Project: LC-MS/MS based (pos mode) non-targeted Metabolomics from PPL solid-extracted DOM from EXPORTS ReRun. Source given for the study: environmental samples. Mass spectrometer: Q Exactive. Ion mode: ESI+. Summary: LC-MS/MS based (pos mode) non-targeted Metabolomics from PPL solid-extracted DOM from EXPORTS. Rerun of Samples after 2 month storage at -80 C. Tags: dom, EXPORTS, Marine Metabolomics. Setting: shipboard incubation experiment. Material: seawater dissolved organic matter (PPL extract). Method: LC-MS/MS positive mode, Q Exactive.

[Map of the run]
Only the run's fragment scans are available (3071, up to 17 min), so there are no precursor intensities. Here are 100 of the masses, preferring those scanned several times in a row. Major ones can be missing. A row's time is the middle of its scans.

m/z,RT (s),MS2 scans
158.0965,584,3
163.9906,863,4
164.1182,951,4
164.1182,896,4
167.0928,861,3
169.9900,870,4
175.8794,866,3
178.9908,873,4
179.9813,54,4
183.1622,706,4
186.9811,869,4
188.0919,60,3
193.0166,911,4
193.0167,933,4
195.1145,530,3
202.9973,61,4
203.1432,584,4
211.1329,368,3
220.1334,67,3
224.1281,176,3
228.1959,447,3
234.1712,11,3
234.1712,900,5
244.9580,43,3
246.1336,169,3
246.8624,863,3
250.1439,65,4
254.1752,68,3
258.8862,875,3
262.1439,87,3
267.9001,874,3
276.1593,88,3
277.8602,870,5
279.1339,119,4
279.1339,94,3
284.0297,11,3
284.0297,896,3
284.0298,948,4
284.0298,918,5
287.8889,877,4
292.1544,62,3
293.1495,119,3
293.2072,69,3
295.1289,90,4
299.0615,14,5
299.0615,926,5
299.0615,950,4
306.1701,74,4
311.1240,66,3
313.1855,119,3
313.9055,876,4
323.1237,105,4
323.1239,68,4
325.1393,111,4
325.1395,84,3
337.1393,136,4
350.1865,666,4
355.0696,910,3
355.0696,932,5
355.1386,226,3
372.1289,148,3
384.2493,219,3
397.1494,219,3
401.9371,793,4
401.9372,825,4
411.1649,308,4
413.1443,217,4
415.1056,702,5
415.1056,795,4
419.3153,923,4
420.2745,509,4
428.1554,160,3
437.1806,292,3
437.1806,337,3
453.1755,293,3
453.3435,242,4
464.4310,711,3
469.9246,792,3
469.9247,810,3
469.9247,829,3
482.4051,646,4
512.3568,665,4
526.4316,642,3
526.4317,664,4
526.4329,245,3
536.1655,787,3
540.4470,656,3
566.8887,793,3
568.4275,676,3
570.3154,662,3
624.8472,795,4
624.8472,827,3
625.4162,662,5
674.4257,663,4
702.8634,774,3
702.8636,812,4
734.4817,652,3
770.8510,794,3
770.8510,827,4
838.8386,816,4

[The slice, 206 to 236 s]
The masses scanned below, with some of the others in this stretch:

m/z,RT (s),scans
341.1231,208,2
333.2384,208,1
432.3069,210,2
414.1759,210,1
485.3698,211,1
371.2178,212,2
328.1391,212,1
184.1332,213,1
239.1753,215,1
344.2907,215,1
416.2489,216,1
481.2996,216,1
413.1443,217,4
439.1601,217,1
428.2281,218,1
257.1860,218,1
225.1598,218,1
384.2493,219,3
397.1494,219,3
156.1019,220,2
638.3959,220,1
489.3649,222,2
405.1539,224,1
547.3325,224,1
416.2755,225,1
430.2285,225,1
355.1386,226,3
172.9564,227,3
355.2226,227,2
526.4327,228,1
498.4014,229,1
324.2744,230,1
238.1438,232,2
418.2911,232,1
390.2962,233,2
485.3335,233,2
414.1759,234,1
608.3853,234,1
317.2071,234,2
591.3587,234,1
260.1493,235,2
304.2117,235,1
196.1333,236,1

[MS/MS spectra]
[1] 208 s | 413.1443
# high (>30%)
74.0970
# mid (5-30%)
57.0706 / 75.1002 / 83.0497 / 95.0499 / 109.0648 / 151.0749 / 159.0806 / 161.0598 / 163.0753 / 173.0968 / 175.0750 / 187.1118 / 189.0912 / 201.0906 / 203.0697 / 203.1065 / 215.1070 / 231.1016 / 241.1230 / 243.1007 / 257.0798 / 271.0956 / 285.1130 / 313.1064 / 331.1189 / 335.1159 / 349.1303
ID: Ion formula probably C19H25O10+. Some main peaks are unassigned, so the spectrum may be mixed.

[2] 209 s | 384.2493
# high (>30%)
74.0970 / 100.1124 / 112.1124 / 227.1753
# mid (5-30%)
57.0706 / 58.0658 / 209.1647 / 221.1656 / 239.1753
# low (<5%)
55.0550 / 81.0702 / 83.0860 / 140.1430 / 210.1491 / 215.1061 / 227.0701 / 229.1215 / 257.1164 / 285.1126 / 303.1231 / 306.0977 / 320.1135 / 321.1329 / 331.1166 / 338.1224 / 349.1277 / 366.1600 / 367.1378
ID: Ion formula probably C19H34N3O5+. A better scan would help confirm this.
Peak formulas, by exact mass:
239.1753 C13H23N2O2+
227.1753 C12H23N2O2+
221.1656 C13H21N2O+
209.1647 C12H21N2O+
112.1124 C7H14N+
100.1124 C6H14N+
74.0970 C4H12N+
58.0658 C3H8N+
57.0706 C4H9+

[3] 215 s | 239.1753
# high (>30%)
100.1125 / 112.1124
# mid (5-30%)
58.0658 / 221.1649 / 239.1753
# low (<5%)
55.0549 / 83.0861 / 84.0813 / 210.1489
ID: The ion is C13H23N2O2+.
Peak formulas, by exact mass:
239.1753 precursor
221.1649 C13H21N2O+
112.1124 C7H14N+
100.1125 C6H14N+
58.0658 C3H8N+

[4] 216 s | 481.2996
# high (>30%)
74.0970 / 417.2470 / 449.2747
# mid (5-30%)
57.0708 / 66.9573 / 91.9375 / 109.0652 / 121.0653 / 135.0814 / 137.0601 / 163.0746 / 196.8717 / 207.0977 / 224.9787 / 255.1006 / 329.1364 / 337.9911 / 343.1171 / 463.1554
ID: Losses from the precursor: CH4O to 449.2747. Low-mass fragments fit 137.0601 C8H9O2+, 121.0653 C8H9O+, 109.0652 C7H9O+, 74.0970 C4H12N+. No confident formula. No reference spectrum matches.

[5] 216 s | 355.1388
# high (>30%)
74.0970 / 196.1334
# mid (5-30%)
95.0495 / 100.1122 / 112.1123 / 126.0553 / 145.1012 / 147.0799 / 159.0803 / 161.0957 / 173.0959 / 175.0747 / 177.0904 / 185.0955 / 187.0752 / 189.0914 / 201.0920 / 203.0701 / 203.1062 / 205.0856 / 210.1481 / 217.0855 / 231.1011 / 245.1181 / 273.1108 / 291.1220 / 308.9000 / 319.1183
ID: Ion C17H23O8+, likely [M+H]+ of C17H22O8; structure open. A better scan would help confirm this.
Peak formulas, by exact mass:
319.1183 C17H19O6+
245.1181 C15H17O3+
205.0856 C12H13O3+
203.1062 C13H15O2+
203.0701 C12H11O3+
201.0920 C13H13O2+
189.0914 C12H13O2+
187.0752 C12H11O2+
173.0959 C12H13O+
161.0957 C11H13O+
159.0803 C11H11O+
147.0799 C10H11O+
145.1012 C11H13+
95.0495 C6H7O+

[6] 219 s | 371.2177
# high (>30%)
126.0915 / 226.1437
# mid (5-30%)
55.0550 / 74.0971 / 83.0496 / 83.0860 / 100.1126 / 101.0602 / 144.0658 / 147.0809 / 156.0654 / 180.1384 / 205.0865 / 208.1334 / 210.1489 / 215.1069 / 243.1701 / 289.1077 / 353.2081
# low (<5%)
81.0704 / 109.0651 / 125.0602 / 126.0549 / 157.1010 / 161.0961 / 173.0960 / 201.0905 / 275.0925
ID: Ion C18H31N2O6+, likely [M+H]+ of C18H30N2O6; structure open.
Peak formulas, by exact mass:
353.2081 C18H29N2O5+
243.1701 C12H23N2O3+
226.1437 C12H20NO3+
210.1489 C12H20NO2+
208.1334 C12H18NO2+
180.1384 C11H18NO+
173.0960 C12H13O+
161.0961 C11H13O+
157.1010 C12H13+
156.0654 C7H10NO3+
147.0809 C10H11O+
144.0658 C6H10NO3+
126.0915 C7H12NO+
126.0549 C6H8NO2+
125.0602 C7H9O2+
109.0651 C7H9O+
101.0602 C5H9O2+
100.1126 C6H14N+
83.0860 C6H11+
83.0496 C5H7O+
81.0704 C6H9+
74.0971 C4H12N+
55.0550 C4H7+

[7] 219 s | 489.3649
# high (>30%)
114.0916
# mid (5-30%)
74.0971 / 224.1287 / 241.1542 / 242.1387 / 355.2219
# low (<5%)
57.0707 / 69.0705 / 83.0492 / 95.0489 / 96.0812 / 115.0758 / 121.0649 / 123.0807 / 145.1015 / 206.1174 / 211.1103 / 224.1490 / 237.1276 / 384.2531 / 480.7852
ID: Low-mass fragments fit 114.0916 C6H12NO+, 74.0971 C4H12N+. Formula candidates: C24H49N4O6+ 0.13. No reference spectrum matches.

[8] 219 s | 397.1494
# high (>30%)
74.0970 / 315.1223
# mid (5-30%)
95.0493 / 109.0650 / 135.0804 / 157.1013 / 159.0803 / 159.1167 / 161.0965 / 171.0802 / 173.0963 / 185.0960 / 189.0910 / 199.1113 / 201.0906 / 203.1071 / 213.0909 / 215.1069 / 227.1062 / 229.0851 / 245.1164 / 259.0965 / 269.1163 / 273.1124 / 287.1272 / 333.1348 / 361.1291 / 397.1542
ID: Ion C19H25O9+, likely [M+H]+ of C19H24O9; structure open.
Peak formulas, by exact mass:
397.1542 precursor
361.1291 C19H21O7+
333.1348 C18H21O6+
273.1124 C16H17O4+
259.0965 C15H15O4+
215.1069 C14H15O2+
213.0909 C14H13O2+
203.1071 C13H15O2+
201.0906 C13H13O2+
189.0910 C12H13O2+
185.0960 C13H13O+
173.0963 C12H13O+
171.0802 C12H11O+
161.0965 C11H13O+
159.1167 C12H15+
159.0803 C11H11O+
157.1013 C12H13+
135.0804 C9H11O+
109.0650 C7H9O+
95.0493 C6H7O+

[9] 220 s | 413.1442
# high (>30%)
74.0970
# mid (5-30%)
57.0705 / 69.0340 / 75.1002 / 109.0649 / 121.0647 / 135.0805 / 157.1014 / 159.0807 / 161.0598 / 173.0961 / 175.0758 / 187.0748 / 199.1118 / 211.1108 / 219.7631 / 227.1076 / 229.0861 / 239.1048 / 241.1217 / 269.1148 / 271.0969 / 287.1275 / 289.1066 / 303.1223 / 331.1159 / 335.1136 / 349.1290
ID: Ion formula probably C19H25O10+. Some main peaks are unassigned, so the spectrum may be mixed.

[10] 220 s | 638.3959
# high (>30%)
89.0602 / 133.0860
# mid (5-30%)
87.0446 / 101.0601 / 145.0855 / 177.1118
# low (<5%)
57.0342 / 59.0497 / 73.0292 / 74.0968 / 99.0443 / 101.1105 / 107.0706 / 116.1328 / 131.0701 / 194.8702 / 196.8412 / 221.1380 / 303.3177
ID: Ion C27H60NO15+, likely [M+NH4]+ of C27H56O15; structure open. Class: Glycerolipids.
Chance of each structure for C27H56O15 [M+NH4]+:
OCCOCCOCCOCCOCCOCCOCCOCCOCCOCCOCCOCOCCOCCO 0.11
OCCOCCOCCOCCOCCOCCOCC(O)COCCOCCOCCOCCOCCOCCO (in silico) 0.10
none of these 0.79
Peak formulas, by exact mass:
177.1118 C8H17O4+
145.0855 C7H13O3+
133.0860 C6H13O3+
101.0601 C5H9O2+
89.0602 C4H9O2+
87.0446 C4H7O2+

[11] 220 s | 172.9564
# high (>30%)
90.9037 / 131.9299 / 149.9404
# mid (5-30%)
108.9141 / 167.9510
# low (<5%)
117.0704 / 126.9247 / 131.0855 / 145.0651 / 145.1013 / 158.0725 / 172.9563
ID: Reads as inorganic or metal-containing ion.

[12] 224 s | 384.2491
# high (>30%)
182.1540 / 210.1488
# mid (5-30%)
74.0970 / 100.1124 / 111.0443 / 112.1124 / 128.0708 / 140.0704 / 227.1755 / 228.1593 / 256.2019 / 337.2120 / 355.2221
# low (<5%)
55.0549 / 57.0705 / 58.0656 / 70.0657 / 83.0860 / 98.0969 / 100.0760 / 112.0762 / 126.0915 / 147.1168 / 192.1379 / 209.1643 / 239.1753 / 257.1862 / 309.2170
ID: Ion formula probably C19H34N3O5+.
Peak formulas, by exact mass:
337.2120 C18H29N2O4+
256.2019 C13H26N3O2+
228.1593 C12H22NO3+
227.1755 C12H23N2O2+
210.1488 C12H20NO2+
182.1540 C11H20NO+
140.0704 C7H10NO2+
128.0708 C6H10NO2+
112.1124 C7H14N+
111.0443 C6H7O2+
100.1124 C6H14N+
74.0970 C4H12N+

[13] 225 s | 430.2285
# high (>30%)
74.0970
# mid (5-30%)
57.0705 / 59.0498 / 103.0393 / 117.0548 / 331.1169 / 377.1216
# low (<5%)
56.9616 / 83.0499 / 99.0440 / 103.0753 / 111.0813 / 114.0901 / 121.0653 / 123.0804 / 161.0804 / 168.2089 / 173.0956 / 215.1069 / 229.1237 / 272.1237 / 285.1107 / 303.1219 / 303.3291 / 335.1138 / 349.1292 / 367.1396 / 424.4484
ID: The ion is C17H36NO11+. Class: Carboxylic acids and derivatives. A better scan would help confirm this.
Peak formulas, by exact mass:
117.0548 C5H9O3+
103.0393 C4H7O3+
59.0498 C3H7O+
57.0705 C4H9+

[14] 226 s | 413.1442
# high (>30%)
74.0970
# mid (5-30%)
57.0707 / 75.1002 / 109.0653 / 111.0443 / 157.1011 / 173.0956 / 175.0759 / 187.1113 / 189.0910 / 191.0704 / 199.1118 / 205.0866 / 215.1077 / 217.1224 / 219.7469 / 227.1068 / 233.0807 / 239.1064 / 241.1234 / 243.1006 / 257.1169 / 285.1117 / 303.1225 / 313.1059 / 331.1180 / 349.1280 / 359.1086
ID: Ion formula probably C19H25O10+.

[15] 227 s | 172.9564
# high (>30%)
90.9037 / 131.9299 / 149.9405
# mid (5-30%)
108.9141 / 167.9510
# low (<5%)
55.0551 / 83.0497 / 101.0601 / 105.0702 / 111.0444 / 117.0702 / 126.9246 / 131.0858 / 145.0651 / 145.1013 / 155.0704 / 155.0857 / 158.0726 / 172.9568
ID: Reads as inorganic or metal-containing ion.

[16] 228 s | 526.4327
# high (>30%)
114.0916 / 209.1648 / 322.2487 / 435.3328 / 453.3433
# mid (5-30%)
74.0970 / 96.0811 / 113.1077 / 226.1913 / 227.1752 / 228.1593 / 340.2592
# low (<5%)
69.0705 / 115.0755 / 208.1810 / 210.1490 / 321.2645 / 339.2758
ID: Low-mass fragments fit 114.0916 C6H12NO+, 113.1077 C6H13N2+, 96.0811 C6H10N+, 74.0970 C4H12N+. No confident formula. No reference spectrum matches.

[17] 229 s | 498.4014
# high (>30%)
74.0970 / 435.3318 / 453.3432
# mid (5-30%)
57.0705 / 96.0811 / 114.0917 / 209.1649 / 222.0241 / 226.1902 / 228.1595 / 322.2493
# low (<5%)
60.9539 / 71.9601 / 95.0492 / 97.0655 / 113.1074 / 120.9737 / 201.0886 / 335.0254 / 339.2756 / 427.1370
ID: Low-mass fragments fit 114.0917 C6H12NO+, 96.0811 C6H10N+, 74.0970 C4H12N+, 57.0705 C4H9+. No confident formula. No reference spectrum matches.

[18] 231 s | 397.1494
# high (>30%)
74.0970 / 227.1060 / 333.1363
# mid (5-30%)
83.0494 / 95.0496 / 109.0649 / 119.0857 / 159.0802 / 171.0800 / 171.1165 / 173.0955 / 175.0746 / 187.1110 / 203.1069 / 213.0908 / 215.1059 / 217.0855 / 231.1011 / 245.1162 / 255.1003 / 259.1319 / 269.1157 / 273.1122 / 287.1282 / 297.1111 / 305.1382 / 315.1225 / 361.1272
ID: The ion is C19H25O9+. A better scan would help confirm this.

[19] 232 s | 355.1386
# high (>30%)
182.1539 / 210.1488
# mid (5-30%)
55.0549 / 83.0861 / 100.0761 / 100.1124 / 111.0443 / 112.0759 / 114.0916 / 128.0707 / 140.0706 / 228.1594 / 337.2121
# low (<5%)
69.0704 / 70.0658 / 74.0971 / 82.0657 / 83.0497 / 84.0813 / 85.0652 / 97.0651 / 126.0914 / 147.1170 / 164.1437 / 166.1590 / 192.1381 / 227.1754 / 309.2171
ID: Ion formula probably C17H23O8+. A better scan would help confirm this. Some main peaks are unassigned, so the spectrum may be mixed.

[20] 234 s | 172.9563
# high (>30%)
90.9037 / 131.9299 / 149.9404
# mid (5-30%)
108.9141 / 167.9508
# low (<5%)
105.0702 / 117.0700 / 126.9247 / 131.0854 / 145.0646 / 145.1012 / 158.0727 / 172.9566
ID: Reads as inorganic or metal-containing ion.

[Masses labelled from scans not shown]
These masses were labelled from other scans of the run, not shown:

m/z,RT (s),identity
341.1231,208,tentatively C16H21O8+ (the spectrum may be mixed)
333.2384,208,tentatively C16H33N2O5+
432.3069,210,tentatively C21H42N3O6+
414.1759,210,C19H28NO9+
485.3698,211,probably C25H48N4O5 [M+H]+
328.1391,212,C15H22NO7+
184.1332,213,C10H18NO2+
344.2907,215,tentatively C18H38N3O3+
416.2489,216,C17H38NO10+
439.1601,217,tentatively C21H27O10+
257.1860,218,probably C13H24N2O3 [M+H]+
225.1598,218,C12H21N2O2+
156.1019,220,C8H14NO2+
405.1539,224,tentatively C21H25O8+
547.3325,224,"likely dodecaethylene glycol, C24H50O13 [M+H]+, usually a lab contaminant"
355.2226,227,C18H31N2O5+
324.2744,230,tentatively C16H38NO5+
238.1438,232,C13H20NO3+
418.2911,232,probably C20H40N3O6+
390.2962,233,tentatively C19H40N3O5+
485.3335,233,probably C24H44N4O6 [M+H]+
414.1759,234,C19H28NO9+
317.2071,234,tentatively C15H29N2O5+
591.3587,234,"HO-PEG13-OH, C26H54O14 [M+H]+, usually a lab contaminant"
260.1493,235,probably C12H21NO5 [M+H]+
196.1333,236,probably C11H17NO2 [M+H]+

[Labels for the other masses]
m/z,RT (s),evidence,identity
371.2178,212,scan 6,probably C18H30N2O6 [M+H]+
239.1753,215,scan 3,C13H23N2O2+
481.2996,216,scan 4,unknown
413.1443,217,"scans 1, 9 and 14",tentatively C19H25O10+ (the spectrum may be mixed)
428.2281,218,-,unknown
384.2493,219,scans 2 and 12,tentatively C19H34N3O5+
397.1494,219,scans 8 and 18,probably C19H24O9 [M+H]+
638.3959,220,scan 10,"probably C27H56O15 [M+NH4]+, in a PEG-type series, so probably a contaminant"
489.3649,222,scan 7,unknown
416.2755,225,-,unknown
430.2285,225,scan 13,probably C17H36NO11+
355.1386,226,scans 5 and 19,probably C17H22O8 [M+H]+
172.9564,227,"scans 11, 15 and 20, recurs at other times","probably an inorganic or metal-containing ion (perhaps background, or a peak's tail)"
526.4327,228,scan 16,unknown
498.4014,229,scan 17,unknown
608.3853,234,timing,"probably [M+NH4]+ of the molecule that gives 591.3587 (HO-PEG13-OH), usually a lab contaminant"
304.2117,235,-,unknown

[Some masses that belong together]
- At 234 s, 2 masses probably come from one molecule, HO-PEG13-OH (C26H54O14), usually a lab contaminant: 591.3587 [M+H]+ and 608.3853 [M+NH4]+.